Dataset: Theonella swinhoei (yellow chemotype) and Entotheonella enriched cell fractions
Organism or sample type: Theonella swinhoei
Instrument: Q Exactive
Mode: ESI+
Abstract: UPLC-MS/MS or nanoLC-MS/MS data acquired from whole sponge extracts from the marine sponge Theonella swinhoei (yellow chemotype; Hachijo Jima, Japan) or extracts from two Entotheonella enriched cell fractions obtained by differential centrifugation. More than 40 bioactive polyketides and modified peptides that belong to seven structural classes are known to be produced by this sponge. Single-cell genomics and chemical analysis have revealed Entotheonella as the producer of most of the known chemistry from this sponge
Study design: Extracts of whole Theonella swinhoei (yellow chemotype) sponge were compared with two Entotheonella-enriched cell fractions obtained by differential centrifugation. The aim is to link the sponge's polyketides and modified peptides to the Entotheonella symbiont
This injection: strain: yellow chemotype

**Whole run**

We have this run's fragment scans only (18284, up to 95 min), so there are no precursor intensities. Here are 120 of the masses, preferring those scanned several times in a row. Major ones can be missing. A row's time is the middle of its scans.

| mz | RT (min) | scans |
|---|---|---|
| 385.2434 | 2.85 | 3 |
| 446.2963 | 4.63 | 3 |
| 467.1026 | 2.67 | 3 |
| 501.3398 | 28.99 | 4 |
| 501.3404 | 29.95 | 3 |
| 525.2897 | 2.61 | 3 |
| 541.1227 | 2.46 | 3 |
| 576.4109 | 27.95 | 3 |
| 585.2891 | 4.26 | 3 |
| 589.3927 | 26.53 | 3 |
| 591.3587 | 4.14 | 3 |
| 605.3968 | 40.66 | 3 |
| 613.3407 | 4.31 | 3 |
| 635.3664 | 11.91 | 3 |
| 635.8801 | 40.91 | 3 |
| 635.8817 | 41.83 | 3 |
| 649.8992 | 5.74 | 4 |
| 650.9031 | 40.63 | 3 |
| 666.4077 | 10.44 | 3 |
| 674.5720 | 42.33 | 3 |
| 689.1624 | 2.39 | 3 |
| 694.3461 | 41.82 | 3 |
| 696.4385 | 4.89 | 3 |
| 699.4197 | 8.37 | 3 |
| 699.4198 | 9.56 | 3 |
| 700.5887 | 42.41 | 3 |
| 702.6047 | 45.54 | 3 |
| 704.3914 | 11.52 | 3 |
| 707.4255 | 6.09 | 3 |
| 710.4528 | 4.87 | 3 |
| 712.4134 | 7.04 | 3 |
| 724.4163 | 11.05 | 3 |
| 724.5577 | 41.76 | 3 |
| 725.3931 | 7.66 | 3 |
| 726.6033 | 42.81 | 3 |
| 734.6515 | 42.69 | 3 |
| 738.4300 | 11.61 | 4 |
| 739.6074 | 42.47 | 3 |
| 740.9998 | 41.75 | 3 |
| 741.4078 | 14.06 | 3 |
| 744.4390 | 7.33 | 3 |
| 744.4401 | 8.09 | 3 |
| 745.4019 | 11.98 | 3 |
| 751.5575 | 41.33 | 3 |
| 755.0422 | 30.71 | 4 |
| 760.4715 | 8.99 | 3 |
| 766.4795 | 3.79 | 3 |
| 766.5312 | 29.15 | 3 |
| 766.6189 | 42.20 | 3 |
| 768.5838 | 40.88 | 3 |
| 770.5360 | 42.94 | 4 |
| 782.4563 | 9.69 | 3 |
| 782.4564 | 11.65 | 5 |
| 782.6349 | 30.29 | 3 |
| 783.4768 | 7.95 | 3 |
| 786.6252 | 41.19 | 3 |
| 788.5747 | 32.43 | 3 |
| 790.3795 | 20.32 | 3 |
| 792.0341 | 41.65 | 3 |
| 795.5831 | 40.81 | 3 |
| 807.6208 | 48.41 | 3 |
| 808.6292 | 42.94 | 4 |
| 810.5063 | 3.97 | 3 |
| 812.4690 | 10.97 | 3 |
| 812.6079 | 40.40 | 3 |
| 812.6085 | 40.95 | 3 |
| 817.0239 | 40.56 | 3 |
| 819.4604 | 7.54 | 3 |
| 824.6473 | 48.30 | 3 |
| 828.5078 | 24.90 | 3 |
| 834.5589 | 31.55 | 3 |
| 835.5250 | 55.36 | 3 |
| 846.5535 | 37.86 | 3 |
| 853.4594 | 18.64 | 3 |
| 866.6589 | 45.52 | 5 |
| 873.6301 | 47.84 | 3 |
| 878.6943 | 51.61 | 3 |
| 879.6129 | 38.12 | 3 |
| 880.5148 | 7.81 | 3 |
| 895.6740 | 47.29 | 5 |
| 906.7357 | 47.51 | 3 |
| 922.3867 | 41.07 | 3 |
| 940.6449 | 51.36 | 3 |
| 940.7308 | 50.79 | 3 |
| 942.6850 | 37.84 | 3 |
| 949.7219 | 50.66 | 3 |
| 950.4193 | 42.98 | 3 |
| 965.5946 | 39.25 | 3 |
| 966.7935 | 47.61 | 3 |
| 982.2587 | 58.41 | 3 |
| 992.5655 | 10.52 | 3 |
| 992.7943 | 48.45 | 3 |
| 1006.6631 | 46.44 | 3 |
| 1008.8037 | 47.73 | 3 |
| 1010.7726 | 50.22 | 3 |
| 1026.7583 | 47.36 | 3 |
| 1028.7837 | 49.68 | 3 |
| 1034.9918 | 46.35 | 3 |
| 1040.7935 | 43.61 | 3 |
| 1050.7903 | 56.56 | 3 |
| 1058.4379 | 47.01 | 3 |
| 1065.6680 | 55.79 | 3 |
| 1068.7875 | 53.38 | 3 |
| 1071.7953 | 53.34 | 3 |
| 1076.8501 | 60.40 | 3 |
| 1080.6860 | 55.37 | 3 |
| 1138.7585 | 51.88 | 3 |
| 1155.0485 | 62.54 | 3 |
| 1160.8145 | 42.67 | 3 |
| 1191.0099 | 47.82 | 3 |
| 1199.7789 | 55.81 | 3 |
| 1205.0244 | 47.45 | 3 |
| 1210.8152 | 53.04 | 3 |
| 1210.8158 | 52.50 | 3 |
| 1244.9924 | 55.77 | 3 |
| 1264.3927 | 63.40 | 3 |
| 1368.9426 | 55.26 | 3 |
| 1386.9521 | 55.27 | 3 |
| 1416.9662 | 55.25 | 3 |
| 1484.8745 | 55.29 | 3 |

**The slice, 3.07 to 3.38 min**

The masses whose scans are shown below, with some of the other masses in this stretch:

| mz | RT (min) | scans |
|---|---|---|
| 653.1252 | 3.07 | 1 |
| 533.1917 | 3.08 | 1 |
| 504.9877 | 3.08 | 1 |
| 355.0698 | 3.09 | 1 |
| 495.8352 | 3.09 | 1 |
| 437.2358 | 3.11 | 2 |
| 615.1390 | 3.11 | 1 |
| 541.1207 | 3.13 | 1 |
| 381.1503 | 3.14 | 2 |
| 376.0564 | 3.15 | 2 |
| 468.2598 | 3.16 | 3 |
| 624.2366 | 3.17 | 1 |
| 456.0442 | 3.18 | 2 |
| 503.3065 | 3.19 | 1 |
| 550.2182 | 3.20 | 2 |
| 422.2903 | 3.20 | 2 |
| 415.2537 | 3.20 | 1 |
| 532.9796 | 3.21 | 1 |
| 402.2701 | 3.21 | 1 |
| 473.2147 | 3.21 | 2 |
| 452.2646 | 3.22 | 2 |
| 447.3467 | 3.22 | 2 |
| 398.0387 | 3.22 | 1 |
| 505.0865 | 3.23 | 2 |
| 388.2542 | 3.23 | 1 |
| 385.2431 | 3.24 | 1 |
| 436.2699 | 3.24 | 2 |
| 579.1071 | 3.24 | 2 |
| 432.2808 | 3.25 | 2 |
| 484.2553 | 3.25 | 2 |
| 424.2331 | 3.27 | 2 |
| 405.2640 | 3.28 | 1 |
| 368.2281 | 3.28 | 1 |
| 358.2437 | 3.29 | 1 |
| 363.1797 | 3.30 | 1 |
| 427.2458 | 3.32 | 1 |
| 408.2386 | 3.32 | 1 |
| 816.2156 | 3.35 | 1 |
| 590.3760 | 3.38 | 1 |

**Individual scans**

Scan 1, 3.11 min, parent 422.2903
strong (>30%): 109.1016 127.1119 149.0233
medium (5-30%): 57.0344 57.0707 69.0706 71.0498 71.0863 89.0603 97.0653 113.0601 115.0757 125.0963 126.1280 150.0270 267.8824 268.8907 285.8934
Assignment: Ion C24H40NO5+, likely [M+NH4]+ of C24H36O5; structure open. Confidence 0.91. Class: Benzene and substituted derivatives.
Assigned peaks:
  57.0344 C3H5O+
  57.0707 C4H9+
  69.0706 C5H9+
  71.0498 C4H7O+
  71.0863 C5H11+
  97.0653 C6H9O+
  109.1016 C8H13+
  113.0601 C6H9O2+
  115.0757 C6H11O2+
  125.0963 C8H13O+
  127.1119 C8H15O+

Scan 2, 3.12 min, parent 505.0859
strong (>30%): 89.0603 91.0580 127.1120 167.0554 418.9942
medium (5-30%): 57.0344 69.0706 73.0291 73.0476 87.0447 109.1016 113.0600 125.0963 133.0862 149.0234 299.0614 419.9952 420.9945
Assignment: Fragments with one fitting formula: 89.0603 C4H9O2+, 87.0447 C4H7O2+, 73.0291 C3H5O2+, 69.0706 C5H9+, 57.0344 C3H5O+. Often a marker: 89.0603 (polyethylene glycol unit); isomers are possible. No formula scored well. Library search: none.

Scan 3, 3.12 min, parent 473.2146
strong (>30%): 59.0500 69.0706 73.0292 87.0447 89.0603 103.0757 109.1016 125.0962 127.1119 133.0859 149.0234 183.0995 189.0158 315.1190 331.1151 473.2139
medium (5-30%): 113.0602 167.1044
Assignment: Ion C24H34NaO8+, likely [M+Na]+ of C24H34O8; structure open. This ion alone may not settle the call. Confidence 0.72.
Assigned peaks:
  59.0500 C3H7O+
  69.0706 C5H9+
  73.0292 C3H5O2+
  87.0447 C4H7O2+
  89.0603 C4H9O2+
  103.0757 C5H11O2+
  109.1016 C8H13+
  113.0602 C6H9O2+
  125.0962 C8H13O+
  127.1119 C8H15O+
  167.1044 C8H16NaO2+
  183.0995 C8H16NaO3+
  189.0158 C8H6NaO4+
  315.1190 C16H20NaO5+ (loss of C8H14O3)
  331.1151 C16H20NaO6+ (loss of C8H14O2)
  473.2139 C24H34NaO8+ precursor

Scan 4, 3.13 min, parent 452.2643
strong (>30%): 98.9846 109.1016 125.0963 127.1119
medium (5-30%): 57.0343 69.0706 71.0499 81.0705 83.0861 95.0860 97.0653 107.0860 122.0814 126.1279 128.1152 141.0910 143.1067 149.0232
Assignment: Fragments with one fitting formula: 126.1279 C8H16N+, 122.0814 C4H12NO3+, 83.0861 C6H11+, 81.0705 C6H9+, 69.0706 C5H9+, 57.0343 C3H5O+. No formula scored well. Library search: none.

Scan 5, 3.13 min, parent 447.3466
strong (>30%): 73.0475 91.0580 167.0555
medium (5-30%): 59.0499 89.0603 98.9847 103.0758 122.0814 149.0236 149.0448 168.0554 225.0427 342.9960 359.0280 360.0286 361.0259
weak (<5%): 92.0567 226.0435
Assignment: Likely siloxane background ion. This scan alone may not settle the call. Confidence 0.83.

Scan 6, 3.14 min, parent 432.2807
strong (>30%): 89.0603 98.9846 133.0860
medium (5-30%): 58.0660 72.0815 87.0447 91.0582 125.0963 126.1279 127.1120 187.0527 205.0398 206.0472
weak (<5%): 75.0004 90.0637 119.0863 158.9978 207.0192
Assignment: Tentative composition C18H42NO10+. Confidence 0.56.
Assigned peaks:
  87.0447 C4H7O2+
  89.0603 C4H9O2+
  119.0863 C9H11+
  125.0963 C8H13O+
  127.1120 C8H15O+

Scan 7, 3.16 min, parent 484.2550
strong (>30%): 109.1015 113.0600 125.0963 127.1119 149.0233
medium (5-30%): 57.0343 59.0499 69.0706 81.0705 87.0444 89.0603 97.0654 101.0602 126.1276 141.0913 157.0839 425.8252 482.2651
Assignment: Fragments with one fitting formula: 126.1276 C8H16N+, 89.0603 C4H9O2+, 87.0444 C4H7O2+, 81.0705 C6H9+, 69.0706 C5H9+, 59.0499 C3H7O+, 57.0343 C3H5O+. Often a marker: 89.0603 (polyethylene glycol unit); isomers are possible. Tentative formulas, best first: C24H38NO9+, score 0.20. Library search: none.

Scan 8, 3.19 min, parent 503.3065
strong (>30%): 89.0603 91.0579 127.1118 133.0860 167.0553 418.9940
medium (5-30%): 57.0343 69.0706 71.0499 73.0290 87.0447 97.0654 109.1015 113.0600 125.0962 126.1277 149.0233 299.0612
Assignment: [M+H]+ of C22H46O12, probably undecaethylene glycol, OCCOCCOCCOCCOCCOCCOCCOCCOCCOCCOCCO. Confidence 0.85. Class: Organooxygen compounds.
Possible structures for C22H46O12 [M+H]+ (probability):
  undecaethylene glycol, OCCOCCOCCOCCOCCOCCOCCOCCOCCOCCOCCO, p=0.85
  none of these, p=0.15
Assigned peaks:
  57.0343 C3H5O+
  69.0706 C5H9+
  71.0499 C4H7O+
  73.0290 C3H5O2+
  87.0447 C4H7O2+
  89.0603 C4H9O2+
  97.0654 C6H9O+
  109.1015 C8H13+
  113.0600 C6H9O2+
  125.0962 C8H13O+
  127.1118 C8H15O+
  167.0553 C5H11O6+

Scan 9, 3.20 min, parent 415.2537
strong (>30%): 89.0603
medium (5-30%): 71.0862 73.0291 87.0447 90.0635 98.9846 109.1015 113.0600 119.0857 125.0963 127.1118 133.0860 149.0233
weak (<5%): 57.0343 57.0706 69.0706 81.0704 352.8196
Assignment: Tentative composition C18H39O10+. Confidence 0.53.
Possible structures for C18H38O10 [M+H]+ (probability):
  Nonaethylene glycol, OCCOCCOCCOCCOCCOCCOCCOCCOCCO, p=0.26
  none of these, p=0.74
Assigned peaks:
  57.0706 C4H9+
  69.0706 C5H9+
  71.0862 C5H11+
  73.0291 C3H5O2+
  87.0447 C4H7O2+
  89.0603 C4H9O2+
  109.1015 C8H13+
  113.0600 C6H9O2+
  119.0857 C9H11+
  125.0963 C8H13O+
  127.1118 C8H15O+

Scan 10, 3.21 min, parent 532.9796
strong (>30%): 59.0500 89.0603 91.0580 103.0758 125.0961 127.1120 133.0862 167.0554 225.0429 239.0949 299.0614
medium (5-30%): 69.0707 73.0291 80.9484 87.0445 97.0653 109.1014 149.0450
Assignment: Fragments with one fitting formula: 89.0603 C4H9O2+, 87.0445 C4H7O2+, 73.0291 C3H5O2+, 69.0707 C5H9+, 59.0500 C3H7O+. Often a marker: 89.0603 (polyethylene glycol unit); isomers are possible. No formula scored well. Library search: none.

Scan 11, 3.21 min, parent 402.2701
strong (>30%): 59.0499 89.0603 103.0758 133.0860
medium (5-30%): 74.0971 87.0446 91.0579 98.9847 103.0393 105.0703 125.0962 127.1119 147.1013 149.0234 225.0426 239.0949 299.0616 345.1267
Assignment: Composition C17H40NO9+; not identified further. Confidence 0.94.
Assigned peaks:
  59.0499 C3H7O+
  87.0446 C4H7O2+
  89.0603 C4H9O2+
  103.0393 C4H7O3+
  103.0758 C5H11O2+
  105.0703 C8H9+
  125.0962 C8H13O+
  127.1119 C8H15O+
  147.1013 C7H15O3+

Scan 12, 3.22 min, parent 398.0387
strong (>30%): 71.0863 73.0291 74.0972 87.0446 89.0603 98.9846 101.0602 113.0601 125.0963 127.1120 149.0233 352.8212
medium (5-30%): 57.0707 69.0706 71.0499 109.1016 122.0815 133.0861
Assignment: Fragments with one fitting formula: 122.0815 C4H12NO3+, 89.0603 C4H9O2+, 87.0446 C4H7O2+, 74.0972 C4H12N+, 73.0291 C3H5O2+, 71.0863 C5H11+, 69.0706 C5H9+, 57.0707 C4H9+. Often a marker: 89.0603 (polyethylene glycol unit); isomers are possible. No formula scored well. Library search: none.

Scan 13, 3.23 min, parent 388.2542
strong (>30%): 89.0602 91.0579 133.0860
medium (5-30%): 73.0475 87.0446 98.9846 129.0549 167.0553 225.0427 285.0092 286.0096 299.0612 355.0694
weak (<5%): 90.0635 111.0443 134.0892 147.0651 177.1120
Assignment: Tentatively Octaethylene glycol, OCCOCCOCCOCCOCCOCCOCCOCCO or a related isomer (C16H34O9, [M+NH4]+). Confidence 0.67.
Possible structures for C16H34O9 [M+NH4]+ (probability):
  Octaethylene glycol, OCCOCCOCCOCCOCCOCCOCCOCCO, p=0.29
  none of these, p=0.71
Assigned peaks:
  87.0446 C4H7O2+
  89.0602 C4H9O2+
  111.0443 C6H7O2+
  129.0549 C6H9O3+
  167.0553 C5H11O6+
  177.1120 C8H17O4+

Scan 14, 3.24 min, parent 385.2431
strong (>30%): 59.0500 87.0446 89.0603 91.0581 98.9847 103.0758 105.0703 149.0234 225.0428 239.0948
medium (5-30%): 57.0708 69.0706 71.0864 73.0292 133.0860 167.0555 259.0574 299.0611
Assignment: Tentative composition C17H37O9+. This ion alone may not settle the call. Confidence 0.89.
Assigned peaks:
  57.0708 C4H9+
  59.0500 C3H7O+
  69.0706 C5H9+
  71.0864 C5H11+
  73.0292 C3H5O2+
  87.0446 C4H7O2+
  89.0603 C4H9O2+
  103.0758 C5H11O2+
  105.0703 C8H9+
  167.0555 C5H11O6+

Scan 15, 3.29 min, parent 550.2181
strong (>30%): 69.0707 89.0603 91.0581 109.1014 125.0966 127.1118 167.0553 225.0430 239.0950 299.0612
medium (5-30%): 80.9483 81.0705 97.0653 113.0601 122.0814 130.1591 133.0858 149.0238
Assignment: Fragments with one fitting formula: 130.1591 C8H20N+, 122.0814 C4H12NO3+, 89.0603 C4H9O2+, 69.0707 C5H9+. Often a marker: 89.0603 (polyethylene glycol unit); isomers are possible. No formula scored well. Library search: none.

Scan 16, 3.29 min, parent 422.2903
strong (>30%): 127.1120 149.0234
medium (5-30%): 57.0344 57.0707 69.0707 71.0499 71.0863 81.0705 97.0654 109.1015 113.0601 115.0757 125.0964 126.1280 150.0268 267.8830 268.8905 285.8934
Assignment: Ion C24H40NO5+, likely [M+NH4]+ of C24H36O5; structure open. Confidence 0.93.
Assigned peaks:
  57.0344 C3H5O+
  57.0707 C4H9+
  69.0707 C5H9+
  71.0499 C4H7O+
  71.0863 C5H11+
  81.0705 C6H9+
  97.0654 C6H9O+
  109.1015 C8H13+
  113.0601 C6H9O2+
  115.0757 C6H11O2+
  125.0964 C8H13O+
  127.1120 C8H15O+

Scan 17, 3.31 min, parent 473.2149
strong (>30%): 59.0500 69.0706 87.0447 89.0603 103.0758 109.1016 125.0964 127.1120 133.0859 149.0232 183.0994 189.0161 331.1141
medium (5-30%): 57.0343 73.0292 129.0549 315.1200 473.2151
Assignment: Ion C24H34NaO8+, likely [M+Na]+ of C24H34O8; structure open. This ion alone may not settle the call. Confidence 0.71.
Assigned peaks:
  57.0343 C3H5O+
  59.0500 C3H7O+
  69.0706 C5H9+
  73.0292 C3H5O2+
  87.0447 C4H7O2+
  89.0603 C4H9O2+
  103.0758 C5H11O2+
  109.1016 C8H13+
  125.0964 C8H13O+
  127.1120 C8H15O+
  129.0549 C6H9O3+
  183.0994 C8H16NaO3+
  189.0161 C8H6NaO4+
  315.1200 C16H20NaO5+ (loss of C8H14O3)
  331.1141 C16H20NaO6+ (loss of C8H14O2)
  473.2151 C24H34NaO8+ precursor

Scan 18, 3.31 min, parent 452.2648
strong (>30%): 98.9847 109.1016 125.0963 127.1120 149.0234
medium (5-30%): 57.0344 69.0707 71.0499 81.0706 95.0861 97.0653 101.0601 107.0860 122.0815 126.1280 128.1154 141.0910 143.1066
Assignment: Fragments with one fitting formula: 126.1280 C8H16N+, 122.0815 C4H12NO3+, 81.0706 C6H9+, 69.0707 C5H9+, 57.0344 C3H5O+. Tentative formulas, best first: C24H38NO7+, score 0.41. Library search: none.

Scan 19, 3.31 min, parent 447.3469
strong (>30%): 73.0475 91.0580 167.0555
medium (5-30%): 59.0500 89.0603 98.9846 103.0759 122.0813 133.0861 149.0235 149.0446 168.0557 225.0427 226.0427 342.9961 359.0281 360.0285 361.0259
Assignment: Likely siloxane background ion. This scan alone may not settle the call. Confidence 0.89.

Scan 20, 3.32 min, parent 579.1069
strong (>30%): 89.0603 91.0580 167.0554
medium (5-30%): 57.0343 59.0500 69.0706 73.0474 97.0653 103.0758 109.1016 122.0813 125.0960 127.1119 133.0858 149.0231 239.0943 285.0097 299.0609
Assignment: Fragments with one fitting formula: 122.0813 C4H12NO3+, 89.0603 C4H9O2+, 69.0706 C5H9+, 59.0500 C3H7O+, 57.0343 C3H5O+. Often a marker: 89.0603 (polyethylene glycol unit); isomers are possible. No formula scored well. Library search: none.

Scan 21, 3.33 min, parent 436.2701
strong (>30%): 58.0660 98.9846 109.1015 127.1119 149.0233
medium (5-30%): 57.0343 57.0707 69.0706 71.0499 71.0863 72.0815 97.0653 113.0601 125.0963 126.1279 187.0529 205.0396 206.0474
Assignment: Fragments with one fitting formula: 126.1279 C8H16N+, 72.0815 C4H10N+, 71.0863 C5H11+, 69.0706 C5H9+, 58.0660 C3H8N+, 57.0707 C4H9+, 57.0343 C3H5O+. No formula scored well. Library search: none.

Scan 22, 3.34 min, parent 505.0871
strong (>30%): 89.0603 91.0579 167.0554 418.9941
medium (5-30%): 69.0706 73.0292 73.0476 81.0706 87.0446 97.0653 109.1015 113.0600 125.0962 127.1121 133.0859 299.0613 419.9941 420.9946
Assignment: Fragments with one fitting formula: 89.0603 C4H9O2+, 87.0446 C4H7O2+, 81.0706 C6H9+, 73.0292 C3H5O2+, 69.0706 C5H9+. Often a marker: 89.0603 (polyethylene glycol unit); isomers are possible. No formula scored well. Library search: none.

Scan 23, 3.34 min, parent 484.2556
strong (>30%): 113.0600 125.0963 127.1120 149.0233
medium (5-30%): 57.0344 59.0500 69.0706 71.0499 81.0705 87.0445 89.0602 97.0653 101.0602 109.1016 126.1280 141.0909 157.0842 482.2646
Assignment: Fragments with one fitting formula: 126.1280 C8H16N+, 89.0602 C4H9O2+, 87.0445 C4H7O2+, 81.0705 C6H9+, 69.0706 C5H9+, 59.0500 C3H7O+, 57.0344 C3H5O+. Often a marker: 89.0602 (polyethylene glycol unit); isomers are possible. Tentative formulas, best first: C24H38NO9+, score 0.18. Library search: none.

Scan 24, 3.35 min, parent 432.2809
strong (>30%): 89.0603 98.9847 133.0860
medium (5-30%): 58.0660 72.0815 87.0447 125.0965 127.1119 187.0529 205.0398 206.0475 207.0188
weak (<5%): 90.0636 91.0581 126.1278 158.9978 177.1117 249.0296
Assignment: Tentative composition C18H42NO10+. Confidence 0.56.
Assigned peaks:
  87.0447 C4H7O2+
  89.0603 C4H9O2+
  125.0965 C8H13O+
  127.1119 C8H15O+
  177.1117 C8H17O4+

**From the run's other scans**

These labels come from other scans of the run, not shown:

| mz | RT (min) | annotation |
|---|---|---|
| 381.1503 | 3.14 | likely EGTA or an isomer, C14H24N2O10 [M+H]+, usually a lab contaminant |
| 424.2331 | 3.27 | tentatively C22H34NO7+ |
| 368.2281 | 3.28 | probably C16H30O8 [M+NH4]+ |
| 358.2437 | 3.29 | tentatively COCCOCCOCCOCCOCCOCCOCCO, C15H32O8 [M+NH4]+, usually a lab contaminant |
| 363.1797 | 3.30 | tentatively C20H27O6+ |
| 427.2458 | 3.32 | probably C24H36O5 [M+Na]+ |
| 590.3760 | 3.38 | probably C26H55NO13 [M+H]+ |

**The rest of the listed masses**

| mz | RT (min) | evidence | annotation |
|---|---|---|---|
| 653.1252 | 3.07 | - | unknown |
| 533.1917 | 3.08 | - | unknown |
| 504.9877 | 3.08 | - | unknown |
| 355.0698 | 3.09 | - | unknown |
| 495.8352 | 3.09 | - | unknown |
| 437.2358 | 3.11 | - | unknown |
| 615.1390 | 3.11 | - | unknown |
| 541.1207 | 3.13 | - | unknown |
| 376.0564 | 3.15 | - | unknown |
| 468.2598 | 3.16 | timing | probably [M+NH4]+ of the molecule that gives 473.2147 (C24H34O8) |
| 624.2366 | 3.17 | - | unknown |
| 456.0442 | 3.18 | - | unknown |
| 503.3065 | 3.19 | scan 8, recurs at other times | likely undecaethylene glycol, C22H46O12 [M+H]+, usually a lab contaminant (perhaps background, or a peak's tail) |
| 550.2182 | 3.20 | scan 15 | unknown |
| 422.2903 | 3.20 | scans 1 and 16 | probably C24H36O5 [M+NH4]+ |
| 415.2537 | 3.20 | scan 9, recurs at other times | tentatively C18H39O10+ (perhaps background, or a peak's tail) |
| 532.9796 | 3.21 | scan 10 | unknown |
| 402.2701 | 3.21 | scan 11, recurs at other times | C17H40NO9+ (perhaps background, or a peak's tail) |
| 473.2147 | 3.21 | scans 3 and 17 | probably C24H34O8 [M+Na]+ |
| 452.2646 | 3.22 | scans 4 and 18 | unknown |
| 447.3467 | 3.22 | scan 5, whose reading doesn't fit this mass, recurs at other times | unknown (perhaps background, or a peak's tail) |
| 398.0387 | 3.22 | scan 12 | unknown |
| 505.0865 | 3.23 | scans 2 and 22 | unknown |
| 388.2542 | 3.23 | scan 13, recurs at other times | tentatively Octaethylene glycol or an isomer, C16H34O9 [M+NH4]+, usually a lab contaminant (perhaps background, or a peak's tail) |
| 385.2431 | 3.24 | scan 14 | tentatively C17H37O9+ |
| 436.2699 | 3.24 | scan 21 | unknown |
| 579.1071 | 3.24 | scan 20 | unknown |
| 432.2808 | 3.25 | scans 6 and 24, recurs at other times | tentatively C18H42NO10+ (perhaps background, or a peak's tail) |
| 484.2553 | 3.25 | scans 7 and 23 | unknown |
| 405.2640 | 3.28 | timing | probably [M+H]+ of the molecule that gives 422.2903 (C24H36O5) |
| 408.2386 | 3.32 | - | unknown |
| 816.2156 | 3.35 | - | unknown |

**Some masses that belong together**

- At 3.20 min, 2 masses probably come from one molecule, C24H36O5: 422.2903 [M+NH4]+ and 405.2640 [M+H]+.
- At 3.21 min, 2 masses probably come from one molecule, C24H34O8: 473.2147 [M+Na]+ and 468.2598 [M+NH4]+.